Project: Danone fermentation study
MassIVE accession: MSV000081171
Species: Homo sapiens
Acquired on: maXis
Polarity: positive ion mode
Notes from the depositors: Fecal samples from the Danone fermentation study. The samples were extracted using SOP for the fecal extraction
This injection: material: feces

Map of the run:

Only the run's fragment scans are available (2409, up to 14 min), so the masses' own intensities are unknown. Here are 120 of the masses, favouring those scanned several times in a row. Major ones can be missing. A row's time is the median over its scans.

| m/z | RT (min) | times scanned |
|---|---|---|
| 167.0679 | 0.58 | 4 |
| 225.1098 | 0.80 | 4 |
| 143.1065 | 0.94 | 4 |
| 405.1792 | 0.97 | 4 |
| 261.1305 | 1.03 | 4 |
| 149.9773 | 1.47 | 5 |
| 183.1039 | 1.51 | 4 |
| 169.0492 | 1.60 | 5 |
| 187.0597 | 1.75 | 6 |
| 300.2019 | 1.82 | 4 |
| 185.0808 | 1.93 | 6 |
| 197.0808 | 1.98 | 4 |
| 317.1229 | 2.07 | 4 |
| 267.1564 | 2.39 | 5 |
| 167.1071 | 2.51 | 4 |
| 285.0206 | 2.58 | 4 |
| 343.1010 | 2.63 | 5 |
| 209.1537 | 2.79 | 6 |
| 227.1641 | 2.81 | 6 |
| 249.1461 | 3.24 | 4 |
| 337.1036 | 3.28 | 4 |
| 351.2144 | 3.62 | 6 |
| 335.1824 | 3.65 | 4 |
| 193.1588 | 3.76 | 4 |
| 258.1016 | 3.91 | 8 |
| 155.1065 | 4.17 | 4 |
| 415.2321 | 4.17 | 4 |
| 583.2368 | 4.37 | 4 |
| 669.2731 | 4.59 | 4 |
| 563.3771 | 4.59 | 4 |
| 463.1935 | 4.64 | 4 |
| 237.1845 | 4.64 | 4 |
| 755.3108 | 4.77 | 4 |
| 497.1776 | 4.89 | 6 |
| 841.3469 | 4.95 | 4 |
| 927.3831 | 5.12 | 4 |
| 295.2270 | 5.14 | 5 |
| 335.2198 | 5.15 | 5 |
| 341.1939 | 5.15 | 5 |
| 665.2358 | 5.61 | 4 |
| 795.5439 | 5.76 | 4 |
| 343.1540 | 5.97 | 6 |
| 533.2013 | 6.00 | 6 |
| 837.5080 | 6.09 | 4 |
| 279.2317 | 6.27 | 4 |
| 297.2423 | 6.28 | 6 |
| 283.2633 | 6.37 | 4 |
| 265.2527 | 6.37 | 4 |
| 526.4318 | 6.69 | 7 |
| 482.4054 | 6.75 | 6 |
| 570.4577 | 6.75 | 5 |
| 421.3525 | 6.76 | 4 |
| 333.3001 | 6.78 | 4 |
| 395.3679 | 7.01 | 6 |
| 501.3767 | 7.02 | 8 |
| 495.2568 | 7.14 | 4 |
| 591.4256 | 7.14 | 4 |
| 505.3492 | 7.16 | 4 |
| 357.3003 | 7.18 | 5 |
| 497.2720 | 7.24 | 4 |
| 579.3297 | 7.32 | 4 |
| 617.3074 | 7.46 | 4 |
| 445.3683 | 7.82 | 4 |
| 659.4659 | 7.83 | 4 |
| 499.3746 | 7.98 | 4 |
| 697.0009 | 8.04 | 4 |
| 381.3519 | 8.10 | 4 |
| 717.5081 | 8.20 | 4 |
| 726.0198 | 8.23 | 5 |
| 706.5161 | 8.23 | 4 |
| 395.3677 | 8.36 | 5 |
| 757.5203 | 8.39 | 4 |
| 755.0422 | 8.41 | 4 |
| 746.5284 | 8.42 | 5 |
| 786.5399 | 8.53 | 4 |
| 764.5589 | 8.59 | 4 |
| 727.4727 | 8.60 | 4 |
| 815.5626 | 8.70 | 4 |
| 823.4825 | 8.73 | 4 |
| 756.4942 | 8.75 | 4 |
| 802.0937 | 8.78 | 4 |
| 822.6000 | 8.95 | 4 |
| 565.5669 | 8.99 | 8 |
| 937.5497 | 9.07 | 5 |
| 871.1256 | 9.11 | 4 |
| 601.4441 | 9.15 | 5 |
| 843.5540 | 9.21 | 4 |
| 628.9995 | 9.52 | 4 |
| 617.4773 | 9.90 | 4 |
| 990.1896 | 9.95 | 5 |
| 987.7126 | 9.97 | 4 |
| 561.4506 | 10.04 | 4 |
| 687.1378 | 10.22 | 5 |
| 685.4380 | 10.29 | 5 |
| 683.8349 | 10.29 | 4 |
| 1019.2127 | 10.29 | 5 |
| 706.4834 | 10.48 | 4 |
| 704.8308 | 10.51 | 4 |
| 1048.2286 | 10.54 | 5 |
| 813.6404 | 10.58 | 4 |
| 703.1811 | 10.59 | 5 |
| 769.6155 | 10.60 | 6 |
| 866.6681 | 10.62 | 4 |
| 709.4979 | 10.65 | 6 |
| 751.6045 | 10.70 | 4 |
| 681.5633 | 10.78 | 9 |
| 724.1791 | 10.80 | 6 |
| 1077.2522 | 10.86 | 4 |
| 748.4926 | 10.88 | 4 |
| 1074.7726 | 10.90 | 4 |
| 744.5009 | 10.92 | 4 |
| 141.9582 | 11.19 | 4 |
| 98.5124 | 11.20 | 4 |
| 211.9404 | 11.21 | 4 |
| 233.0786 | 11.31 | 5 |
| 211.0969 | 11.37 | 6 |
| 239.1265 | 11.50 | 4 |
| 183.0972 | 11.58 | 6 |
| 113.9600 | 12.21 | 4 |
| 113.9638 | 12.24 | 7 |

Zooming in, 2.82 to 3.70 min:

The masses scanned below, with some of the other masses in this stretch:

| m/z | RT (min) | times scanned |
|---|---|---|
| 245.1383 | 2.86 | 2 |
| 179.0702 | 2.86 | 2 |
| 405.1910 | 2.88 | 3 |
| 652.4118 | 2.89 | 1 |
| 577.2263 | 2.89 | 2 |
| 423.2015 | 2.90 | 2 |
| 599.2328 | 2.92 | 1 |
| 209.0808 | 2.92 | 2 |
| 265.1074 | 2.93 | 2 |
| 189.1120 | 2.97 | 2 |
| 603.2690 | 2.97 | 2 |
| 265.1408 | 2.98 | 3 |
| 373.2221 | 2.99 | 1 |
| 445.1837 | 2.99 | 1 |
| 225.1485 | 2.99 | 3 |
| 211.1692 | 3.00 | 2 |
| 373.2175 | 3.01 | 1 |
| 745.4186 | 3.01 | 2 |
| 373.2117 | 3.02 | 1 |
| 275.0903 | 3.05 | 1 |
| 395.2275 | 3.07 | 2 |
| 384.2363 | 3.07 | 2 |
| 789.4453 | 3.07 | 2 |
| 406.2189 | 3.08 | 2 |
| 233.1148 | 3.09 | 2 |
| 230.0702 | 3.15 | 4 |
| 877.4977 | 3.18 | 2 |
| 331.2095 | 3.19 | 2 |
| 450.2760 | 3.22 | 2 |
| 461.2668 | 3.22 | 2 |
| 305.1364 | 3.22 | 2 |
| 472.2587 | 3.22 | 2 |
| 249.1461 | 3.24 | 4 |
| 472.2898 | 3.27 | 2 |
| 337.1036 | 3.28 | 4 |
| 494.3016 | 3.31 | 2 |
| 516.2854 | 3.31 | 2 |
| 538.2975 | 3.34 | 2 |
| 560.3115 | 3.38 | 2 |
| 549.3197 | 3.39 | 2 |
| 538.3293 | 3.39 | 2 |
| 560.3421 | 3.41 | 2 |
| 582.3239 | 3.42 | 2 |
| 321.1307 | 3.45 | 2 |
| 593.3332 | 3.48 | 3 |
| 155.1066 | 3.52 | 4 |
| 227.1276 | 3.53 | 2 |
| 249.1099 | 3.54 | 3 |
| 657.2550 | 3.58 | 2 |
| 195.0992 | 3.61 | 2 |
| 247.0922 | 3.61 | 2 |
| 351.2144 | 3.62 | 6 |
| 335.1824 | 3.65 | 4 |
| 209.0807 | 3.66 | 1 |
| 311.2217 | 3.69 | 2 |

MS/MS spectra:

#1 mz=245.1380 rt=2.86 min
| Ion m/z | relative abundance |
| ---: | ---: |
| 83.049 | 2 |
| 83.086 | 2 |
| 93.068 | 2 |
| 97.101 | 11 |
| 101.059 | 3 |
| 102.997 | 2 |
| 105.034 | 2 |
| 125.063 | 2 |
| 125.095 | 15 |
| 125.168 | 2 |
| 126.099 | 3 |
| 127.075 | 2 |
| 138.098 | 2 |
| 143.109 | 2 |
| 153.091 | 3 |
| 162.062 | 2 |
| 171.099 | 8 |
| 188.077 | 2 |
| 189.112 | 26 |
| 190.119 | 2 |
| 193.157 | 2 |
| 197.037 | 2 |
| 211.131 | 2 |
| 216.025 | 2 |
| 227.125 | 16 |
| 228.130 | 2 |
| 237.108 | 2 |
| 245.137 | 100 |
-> The ion is C12H21O5+. This scan alone may not settle the call.

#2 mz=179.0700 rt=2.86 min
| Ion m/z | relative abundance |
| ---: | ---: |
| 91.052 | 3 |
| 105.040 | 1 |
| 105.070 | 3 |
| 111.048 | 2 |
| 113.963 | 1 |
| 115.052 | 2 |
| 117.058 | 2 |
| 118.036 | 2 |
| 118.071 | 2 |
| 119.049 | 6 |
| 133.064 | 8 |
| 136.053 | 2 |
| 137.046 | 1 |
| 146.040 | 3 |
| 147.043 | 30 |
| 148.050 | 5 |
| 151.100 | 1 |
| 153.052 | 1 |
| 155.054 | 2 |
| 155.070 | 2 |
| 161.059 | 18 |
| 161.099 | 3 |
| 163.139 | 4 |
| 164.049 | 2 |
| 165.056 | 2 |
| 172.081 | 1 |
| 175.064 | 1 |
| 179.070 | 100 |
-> [M+H]+ of C10H10O3; best candidate, uncertain: Coniferyl aldehyde, COc1cc(C=CC=O)ccc1O. This scan alone may not settle the call.
Annotated peaks: 179.070 precursor | 161.059 C10H9O2+ | 147.043 C9H7O2+ | 133.064 C9H9O+ | 119.049 C8H7O+ | 105.070 C8H9+
Chance of each structure for C10H10O3 [M+H]+: Coniferyl aldehyde, COc1cc(C=CC=O)ccc1O, p=0.67 | 3-(3-hydroxy-4-methoxyphenyl)prop-2-enal, COc1ccc(C=CC=O)cc1O, p=0.04 | none of these, p=0.29

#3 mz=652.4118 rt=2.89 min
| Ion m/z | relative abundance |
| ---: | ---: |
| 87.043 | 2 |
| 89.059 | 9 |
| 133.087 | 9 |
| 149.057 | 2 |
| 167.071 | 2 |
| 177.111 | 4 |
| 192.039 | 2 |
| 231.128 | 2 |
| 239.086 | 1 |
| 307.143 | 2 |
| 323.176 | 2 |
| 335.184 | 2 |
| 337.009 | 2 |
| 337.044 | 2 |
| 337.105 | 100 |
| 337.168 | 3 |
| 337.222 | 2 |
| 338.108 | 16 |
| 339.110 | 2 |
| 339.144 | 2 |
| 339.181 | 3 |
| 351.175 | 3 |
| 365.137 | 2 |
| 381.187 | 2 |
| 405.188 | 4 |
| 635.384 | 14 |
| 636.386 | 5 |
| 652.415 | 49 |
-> Best ion formula, uncertain: C28H62NO15+.

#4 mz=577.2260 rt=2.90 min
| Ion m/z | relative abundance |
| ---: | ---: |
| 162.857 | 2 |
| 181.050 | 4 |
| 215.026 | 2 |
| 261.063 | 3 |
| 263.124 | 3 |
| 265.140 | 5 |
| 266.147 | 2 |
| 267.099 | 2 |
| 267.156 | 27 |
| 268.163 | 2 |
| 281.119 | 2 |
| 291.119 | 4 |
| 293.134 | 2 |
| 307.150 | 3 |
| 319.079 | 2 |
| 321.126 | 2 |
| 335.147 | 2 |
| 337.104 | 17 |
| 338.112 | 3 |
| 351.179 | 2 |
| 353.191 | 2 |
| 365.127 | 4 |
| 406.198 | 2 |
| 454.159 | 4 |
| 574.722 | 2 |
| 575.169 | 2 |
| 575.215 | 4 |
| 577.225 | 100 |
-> Best ion formula, uncertain: C27H38NaO12+. This scan alone may not settle the call.
Annotated peaks: 577.225 precursor | 351.179 C19H27O6+ | 338.112 C18H19NaO5+• | 337.104 C18H18NaO5+ | 307.150 C15H24NaO5+ | 293.134 C14H22NaO5+ | 291.119 C14H20NaO5+ | 267.156 C13H24NaO4+ | 267.099 C15H16NaO3+ | 265.140 C13H22NaO4+ | 263.124 C13H20NaO4+ | 181.050 C9H9O4+

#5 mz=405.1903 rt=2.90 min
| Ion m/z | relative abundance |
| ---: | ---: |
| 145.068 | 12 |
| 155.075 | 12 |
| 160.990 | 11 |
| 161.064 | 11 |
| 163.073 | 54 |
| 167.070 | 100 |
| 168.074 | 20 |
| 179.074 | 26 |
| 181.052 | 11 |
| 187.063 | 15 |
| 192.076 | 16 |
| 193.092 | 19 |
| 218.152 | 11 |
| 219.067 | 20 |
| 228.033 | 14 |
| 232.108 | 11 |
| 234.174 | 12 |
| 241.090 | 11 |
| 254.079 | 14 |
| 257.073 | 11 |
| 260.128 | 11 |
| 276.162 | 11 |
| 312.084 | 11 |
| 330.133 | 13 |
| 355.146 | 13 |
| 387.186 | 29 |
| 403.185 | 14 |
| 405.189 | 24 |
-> The ion is C22H29O7+. This scan alone may not settle the call. Some main peaks are unassigned, so the spectrum may be mixed.

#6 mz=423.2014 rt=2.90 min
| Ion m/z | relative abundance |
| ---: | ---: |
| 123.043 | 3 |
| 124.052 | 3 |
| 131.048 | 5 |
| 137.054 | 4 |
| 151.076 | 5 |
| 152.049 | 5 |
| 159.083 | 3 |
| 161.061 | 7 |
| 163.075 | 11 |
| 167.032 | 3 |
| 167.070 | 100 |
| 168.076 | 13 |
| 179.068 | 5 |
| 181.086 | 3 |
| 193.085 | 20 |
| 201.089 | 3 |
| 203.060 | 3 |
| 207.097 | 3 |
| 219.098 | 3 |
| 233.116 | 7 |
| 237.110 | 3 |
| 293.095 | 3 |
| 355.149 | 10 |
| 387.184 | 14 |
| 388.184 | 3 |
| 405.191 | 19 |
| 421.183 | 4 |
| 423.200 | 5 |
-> [M+H]+ of C22H30O8; best candidate, uncertain: 5,5'-Dimethoxysecoisolariciresinol, COc1cc(CC(CO)C(CO)Cc2cc(OC)c(O)c(OC)c2)cc(OC)c1O. Likely class: Dibenzylbutane lignans.
Annotated peaks: 423.200 precursor | 405.191 C22H29O7+ | 233.116 C14H17O3+ | 193.085 C11H13O3+ | 167.070 C9H11O3+ | 163.075 C10H11O2+ | 151.076 C9H11O2+ | 131.048 C9H7O+
Chance of each structure for C22H30O8 [M+H]+: 5,5'-Dimethoxysecoisolariciresinol, COc1cc(CC(CO)C(CO)Cc2cc(OC)c(O)c(OC)c2)cc(OC)c1O, p=0.56 | none of these, p=0.44

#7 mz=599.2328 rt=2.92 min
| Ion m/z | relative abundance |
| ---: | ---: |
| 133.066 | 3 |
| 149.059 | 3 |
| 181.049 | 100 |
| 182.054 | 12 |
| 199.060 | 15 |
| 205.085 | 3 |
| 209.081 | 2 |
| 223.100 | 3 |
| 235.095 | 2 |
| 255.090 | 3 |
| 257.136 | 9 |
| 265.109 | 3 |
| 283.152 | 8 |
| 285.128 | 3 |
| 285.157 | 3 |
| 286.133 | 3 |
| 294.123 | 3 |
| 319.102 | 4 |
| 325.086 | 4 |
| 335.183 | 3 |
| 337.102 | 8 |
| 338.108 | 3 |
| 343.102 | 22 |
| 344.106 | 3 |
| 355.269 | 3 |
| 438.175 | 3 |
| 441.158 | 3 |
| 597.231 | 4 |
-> Best ion formula, uncertain: C28H39O14+. This scan alone may not settle the call.
Annotated peaks: 343.102 C15H19O9+ | 319.102 C13H19O9+ | 199.060 C9H11O5+ | 181.049 C9H9O4+
Chance of each structure for C28H38O14 [M+H]+: ligraminol B, COc1cc(C2OC(c3cc(OC)c(O)c(OC)c3)C(COC3OC(CO)C(O)C(O)C3O)C2CO)cc(OC)c1O, p=0.13 | COc1cc(C2OC(c3cc(OC)c(OC4OC(CO)C(O)C(O)C4O)c(OC)c3)C(CO)C2CO)cc(OC)c1O, p=0.07 | none of these, p=0.80

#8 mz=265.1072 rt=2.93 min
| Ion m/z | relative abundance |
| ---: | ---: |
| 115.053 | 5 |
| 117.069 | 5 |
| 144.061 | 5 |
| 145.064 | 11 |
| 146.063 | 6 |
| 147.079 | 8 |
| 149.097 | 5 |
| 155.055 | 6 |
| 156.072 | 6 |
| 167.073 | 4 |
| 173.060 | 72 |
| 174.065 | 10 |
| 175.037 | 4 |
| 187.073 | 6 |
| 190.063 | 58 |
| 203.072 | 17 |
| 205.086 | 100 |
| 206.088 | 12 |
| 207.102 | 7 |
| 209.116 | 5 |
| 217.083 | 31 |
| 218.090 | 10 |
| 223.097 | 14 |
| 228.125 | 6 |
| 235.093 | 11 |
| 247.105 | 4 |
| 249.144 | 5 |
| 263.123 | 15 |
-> The ion is C14H17O5+. This scan alone may not settle the call.
Annotated peaks: 223.097 C12H15O4+ | 207.102 C12H15O3+ | 205.086 C12H13O3+ | 190.063 C11H10O3+• | 173.060 C11H9O2+ | 149.097 C10H13O+ | 145.064 C10H9O+ | 117.069 C9H9+

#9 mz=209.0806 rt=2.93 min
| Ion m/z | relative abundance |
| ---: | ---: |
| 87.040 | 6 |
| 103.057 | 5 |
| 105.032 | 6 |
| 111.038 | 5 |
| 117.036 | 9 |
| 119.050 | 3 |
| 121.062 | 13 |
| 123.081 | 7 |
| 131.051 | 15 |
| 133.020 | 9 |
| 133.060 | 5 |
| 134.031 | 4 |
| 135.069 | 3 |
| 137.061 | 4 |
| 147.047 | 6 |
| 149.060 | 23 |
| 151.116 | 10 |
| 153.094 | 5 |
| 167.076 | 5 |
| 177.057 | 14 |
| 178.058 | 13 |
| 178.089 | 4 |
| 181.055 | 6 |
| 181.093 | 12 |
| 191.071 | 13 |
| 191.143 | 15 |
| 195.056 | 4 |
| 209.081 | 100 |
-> [M+H]+ of C11H12O4; best candidate, uncertain: Sinapaldehyde, COc1cc(C=CC=O)cc(OC)c1O.

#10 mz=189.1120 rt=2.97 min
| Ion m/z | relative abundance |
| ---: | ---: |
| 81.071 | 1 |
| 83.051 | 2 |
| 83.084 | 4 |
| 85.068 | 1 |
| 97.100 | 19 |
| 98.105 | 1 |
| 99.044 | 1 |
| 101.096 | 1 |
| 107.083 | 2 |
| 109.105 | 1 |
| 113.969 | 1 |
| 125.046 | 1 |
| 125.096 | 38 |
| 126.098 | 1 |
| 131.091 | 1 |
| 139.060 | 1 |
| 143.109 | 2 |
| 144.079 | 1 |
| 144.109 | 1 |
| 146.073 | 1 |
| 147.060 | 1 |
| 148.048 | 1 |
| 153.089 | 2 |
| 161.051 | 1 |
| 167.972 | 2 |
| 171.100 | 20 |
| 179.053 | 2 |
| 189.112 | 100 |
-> Ion C9H17O4+, likely [M+H]+ of C9H16O4; structure open. This scan alone may not settle the call.
Annotated peaks: 189.112 precursor | 125.096 C8H13O+ | 97.100 C7H13+ | 83.084 C6H11+
Chance of each structure for C9H16O4 [M+H]+: Azelaic acid, O=C(O)CCCCCCCC(=O)O, p=0.36 | none of these, p=0.64

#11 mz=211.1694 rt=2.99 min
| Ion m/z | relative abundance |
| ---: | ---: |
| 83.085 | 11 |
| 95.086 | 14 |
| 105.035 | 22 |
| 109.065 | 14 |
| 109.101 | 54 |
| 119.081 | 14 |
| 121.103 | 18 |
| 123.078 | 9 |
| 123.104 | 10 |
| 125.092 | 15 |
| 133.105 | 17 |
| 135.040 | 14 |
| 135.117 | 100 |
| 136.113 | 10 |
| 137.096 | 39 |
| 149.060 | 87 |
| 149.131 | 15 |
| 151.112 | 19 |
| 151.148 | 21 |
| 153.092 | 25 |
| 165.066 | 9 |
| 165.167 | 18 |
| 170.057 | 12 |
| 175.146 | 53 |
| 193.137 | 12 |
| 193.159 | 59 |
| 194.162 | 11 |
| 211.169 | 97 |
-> The ion is C13H23O2+. This scan alone may not settle the call.

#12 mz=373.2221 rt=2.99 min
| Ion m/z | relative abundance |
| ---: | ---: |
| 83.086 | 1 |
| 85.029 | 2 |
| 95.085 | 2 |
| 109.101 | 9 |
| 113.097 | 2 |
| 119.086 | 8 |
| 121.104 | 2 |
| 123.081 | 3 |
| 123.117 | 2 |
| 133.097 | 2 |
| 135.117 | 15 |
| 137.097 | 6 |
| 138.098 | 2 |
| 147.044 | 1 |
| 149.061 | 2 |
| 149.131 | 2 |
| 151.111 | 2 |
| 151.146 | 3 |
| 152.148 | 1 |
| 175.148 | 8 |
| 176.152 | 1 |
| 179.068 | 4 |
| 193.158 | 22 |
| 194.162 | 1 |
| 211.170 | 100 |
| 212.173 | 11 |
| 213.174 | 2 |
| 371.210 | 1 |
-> The ion is C19H33O7+. This scan alone may not settle the call.

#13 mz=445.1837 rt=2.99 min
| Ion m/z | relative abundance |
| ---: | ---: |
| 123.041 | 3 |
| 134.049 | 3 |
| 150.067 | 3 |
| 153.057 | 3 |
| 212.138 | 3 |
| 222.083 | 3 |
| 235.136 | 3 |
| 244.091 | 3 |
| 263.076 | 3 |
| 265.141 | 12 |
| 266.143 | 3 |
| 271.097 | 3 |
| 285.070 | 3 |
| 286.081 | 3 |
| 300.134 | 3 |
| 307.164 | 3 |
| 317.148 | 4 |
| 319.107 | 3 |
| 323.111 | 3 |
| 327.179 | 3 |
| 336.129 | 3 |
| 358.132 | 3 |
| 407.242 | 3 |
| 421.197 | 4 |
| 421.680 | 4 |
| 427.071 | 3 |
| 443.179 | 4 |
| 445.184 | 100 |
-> Best ion formula, uncertain: C22H30NaO8+. This scan alone may not settle the call.

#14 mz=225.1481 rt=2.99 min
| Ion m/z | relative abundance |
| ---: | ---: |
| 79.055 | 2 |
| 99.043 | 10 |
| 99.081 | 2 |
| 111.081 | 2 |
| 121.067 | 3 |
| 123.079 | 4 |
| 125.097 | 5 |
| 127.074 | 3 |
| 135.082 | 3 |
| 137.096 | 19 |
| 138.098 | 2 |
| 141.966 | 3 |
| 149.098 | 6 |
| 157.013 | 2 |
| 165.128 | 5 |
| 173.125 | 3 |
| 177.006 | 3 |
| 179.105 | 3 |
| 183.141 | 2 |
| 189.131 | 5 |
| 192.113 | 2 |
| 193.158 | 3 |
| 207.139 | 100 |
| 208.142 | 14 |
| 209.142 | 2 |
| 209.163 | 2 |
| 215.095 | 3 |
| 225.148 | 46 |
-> Ion C13H21O3+, likely [M+H]+ of C13H20O3; structure open.

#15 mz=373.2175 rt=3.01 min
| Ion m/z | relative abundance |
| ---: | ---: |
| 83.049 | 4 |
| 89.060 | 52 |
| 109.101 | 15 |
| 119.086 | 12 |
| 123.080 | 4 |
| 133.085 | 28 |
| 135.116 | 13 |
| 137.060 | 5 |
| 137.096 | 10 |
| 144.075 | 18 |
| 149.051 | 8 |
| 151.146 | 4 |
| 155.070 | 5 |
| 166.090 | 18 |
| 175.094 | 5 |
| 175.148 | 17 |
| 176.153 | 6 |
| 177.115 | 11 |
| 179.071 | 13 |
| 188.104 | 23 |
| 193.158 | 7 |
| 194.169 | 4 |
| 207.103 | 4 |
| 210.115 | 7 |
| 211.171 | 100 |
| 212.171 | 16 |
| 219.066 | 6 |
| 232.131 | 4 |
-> Small ions: 137.096 C9H13O+, 135.116 C10H15+, 119.086 C9H11+, 109.101 C8H13+, 89.060 C4H9O2+. No formula scored well. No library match.

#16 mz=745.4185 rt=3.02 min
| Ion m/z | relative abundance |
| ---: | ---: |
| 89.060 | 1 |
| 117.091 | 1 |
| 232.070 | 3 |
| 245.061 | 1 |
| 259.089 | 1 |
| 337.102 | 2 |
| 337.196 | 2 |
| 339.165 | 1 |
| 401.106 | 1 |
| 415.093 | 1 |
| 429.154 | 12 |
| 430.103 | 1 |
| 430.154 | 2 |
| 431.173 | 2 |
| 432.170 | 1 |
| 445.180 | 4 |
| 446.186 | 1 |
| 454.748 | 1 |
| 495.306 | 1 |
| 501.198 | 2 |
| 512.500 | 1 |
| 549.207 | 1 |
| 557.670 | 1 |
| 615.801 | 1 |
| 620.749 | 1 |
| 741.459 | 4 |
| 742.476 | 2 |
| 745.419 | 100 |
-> Best ion formula, uncertain: C32H66NaO17+. Another ion of the same compound would help confirm this.

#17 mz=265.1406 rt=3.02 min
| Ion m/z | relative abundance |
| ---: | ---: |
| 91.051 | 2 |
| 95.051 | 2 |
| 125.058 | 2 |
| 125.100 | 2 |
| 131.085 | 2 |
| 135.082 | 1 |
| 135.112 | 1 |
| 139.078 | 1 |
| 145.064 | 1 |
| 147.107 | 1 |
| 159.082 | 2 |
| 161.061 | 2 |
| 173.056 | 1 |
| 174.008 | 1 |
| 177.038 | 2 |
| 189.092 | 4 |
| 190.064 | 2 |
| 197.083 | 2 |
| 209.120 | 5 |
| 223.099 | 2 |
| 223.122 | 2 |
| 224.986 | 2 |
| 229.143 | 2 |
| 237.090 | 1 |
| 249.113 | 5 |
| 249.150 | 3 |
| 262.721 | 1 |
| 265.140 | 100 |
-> Best ion formula, uncertain: C13H22NaO4+. This scan alone may not settle the call.

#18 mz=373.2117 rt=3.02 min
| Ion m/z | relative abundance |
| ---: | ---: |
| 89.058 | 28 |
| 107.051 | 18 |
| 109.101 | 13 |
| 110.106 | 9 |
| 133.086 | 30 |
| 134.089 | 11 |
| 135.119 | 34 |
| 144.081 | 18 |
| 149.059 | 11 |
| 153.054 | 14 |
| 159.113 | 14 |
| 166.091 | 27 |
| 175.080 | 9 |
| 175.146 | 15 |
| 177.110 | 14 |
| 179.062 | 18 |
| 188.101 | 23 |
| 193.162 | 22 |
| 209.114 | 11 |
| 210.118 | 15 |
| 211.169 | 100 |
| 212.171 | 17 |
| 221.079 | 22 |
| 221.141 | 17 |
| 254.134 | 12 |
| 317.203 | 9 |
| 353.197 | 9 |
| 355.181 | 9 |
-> Small ions: 144.081 C10H10N+, 133.086 C6H13O3+, 109.101 C8H13+. No formula scored well. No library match.

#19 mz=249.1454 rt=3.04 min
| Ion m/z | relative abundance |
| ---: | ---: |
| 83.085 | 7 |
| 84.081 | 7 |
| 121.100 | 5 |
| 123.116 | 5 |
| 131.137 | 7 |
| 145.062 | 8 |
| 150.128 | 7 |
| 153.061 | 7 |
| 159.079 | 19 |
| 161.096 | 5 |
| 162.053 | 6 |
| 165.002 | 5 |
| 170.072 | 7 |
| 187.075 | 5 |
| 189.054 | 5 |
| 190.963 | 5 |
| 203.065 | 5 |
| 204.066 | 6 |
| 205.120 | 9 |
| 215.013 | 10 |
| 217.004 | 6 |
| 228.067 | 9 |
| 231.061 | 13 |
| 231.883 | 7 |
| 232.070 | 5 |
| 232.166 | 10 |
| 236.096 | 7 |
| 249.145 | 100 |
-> Small ions: 123.116 C9H15+, 121.100 C9H13+, 84.081 C5H10N+, 83.085 C6H11+. No formula scored well. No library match.

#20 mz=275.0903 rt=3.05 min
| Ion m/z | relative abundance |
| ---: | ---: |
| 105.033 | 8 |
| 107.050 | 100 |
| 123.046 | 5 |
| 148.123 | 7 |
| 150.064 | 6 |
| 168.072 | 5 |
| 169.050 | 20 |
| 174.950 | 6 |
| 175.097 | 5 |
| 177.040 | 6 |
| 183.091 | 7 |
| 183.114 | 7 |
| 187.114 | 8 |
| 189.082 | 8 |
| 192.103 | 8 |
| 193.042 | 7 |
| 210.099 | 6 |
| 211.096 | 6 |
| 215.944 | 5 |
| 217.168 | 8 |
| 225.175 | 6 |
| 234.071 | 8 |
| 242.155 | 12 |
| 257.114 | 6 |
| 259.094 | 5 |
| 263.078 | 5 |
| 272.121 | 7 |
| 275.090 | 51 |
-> Tentatively phloretin, O=C(CCc1ccc(O)cc1)c1c(O)cc(O)cc1O or a related isomer (C15H14O5, [M+H]+).
Annotated peaks: 275.090 precursor | 169.050 C8H9O4+ | 107.050 C7H7O+ | 105.033 C7H5O+
Chance of each structure for C15H14O5 [M+H]+: phloretin, O=C(CCc1ccc(O)cc1)c1c(O)cc(O)cc1O, p=0.35 | none of these, p=0.65

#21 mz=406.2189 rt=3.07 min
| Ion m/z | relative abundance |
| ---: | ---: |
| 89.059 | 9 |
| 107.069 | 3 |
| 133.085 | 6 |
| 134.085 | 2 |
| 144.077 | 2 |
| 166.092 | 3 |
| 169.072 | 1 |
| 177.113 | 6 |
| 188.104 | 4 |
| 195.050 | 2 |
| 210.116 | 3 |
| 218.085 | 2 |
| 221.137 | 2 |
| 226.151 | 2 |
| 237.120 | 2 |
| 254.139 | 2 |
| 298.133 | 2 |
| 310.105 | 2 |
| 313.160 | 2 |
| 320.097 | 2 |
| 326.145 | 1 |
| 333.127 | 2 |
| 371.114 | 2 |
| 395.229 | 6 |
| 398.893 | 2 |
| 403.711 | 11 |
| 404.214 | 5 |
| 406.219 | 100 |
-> Best ion formula, uncertain: C20H33NNaO6+. Another ion of the same compound would help confirm this.

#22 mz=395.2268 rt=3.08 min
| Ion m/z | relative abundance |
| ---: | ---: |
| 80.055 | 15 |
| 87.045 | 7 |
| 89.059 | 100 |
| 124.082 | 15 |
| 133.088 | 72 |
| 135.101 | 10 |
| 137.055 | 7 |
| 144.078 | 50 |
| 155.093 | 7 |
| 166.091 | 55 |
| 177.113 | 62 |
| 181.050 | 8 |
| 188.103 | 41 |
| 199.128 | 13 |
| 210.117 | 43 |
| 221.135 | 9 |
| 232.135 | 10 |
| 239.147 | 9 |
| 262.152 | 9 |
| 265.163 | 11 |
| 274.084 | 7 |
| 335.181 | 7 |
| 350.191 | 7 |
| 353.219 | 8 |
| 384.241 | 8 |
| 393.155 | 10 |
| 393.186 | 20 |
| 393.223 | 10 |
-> Small ions: 135.101 C6H15O3+, 89.059 C4H9O2+. No formula scored well. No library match.

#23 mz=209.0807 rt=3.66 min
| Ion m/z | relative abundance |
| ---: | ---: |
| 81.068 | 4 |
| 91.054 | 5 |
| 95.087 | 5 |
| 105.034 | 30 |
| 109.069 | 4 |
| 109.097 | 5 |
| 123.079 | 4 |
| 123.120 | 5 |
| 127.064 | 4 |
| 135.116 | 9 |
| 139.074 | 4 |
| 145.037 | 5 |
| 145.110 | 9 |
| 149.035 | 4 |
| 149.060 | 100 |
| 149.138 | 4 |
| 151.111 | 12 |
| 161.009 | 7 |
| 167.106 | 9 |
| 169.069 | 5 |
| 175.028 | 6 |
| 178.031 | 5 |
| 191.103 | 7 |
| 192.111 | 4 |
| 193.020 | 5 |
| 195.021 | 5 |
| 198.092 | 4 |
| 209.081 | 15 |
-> Ion C11H13O4+, likely [M+H]+ of C11H12O4; structure open.
Annotated peaks: 209.081 precursor | 149.060 C9H9O2+ | 105.034 C7H5O+ | 91.054 C7H7+

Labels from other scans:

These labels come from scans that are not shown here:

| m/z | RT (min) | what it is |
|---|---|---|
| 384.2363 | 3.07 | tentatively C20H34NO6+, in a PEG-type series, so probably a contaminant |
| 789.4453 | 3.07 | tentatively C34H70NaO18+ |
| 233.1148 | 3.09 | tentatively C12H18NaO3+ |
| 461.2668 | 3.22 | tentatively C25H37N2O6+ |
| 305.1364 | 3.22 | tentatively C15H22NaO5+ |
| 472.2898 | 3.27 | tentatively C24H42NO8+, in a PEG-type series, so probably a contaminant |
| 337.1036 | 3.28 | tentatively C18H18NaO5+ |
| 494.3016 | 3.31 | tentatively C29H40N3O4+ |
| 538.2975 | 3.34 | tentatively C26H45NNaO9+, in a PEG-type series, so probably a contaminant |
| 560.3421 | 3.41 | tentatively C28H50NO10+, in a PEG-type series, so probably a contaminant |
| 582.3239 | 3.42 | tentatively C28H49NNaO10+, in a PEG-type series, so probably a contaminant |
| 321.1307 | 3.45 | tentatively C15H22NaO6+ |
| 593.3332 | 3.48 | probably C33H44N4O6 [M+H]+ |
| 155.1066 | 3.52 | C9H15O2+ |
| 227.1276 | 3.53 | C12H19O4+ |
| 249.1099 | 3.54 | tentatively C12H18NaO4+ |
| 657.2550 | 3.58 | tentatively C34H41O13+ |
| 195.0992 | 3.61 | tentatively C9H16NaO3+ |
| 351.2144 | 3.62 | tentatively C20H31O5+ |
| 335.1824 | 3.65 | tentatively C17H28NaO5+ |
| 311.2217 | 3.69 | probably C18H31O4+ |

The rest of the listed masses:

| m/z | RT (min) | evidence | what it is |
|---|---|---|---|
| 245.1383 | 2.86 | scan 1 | probably C12H21O5+ |
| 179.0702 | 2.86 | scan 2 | tentatively Coniferyl aldehyde, C10H10O3 [M+H]+ |
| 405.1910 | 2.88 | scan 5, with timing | probably [M+H-H2O]+ of the molecule that gives 423.2015 (tentatively 5,5'-Dimethoxysecoisolariciresinol) |
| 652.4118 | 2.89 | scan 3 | tentatively C28H62NO15+ |
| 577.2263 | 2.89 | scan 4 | tentatively C27H38NaO12+ |
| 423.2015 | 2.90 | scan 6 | tentatively 5,5'-Dimethoxysecoisolariciresinol, C22H30O8 [M+H]+ |
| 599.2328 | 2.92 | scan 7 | tentatively C28H39O14+ |
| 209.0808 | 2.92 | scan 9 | tentatively Sinapaldehyde, C11H12O4 [M+H]+ |
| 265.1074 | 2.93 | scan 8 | probably C14H17O5+ |
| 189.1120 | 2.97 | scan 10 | probably C9H16O4 [M+H]+ |
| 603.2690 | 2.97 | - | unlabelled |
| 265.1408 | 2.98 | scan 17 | tentatively C13H22NaO4+ |
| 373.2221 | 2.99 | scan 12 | probably C19H33O7+ |
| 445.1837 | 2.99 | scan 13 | tentatively C22H30NaO8+ |
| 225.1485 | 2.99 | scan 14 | probably C13H20O3 [M+H]+ |
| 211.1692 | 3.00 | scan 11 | probably C13H23O2+ |
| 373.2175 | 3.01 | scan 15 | unlabelled |
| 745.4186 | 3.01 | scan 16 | tentatively C32H66NaO17+ |
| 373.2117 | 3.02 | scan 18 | unlabelled |
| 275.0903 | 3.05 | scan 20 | tentatively phloretin or an isomer, C15H14O5 [M+H]+ |
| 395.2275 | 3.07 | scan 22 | unlabelled |
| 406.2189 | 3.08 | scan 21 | tentatively C20H33NNaO6+, in a PEG-type series, so probably a contaminant |
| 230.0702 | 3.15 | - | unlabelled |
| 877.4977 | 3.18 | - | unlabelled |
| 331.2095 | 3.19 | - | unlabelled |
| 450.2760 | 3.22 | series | probably a PEG-type polymer or detergent, one of a series with steps of C2H4O |
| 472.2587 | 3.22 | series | probably a PEG-type polymer or detergent, one of a series with steps of C2H4O |
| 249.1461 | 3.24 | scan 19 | unlabelled |
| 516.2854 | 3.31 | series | probably a PEG-type polymer or detergent, one of a series with steps of C2H4O |
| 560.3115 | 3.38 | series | probably a PEG-type polymer or detergent, one of a series with steps of C2H4O |
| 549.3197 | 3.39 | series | probably a PEG-type polymer or detergent, one of a series with steps of C2H4O |
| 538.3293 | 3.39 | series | probably a PEG-type polymer or detergent, one of a series with steps of C2H4O |
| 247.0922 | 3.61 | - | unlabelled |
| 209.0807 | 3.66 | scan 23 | probably C11H12O4 [M+H]+ |

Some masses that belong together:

- At 2.90 min, 2 masses probably come from one molecule, tentatively 5,5'-Dimethoxysecoisolariciresinol (C22H30O8): 423.2015 [M+H]+ and 405.1910 [M+H-H2O]+.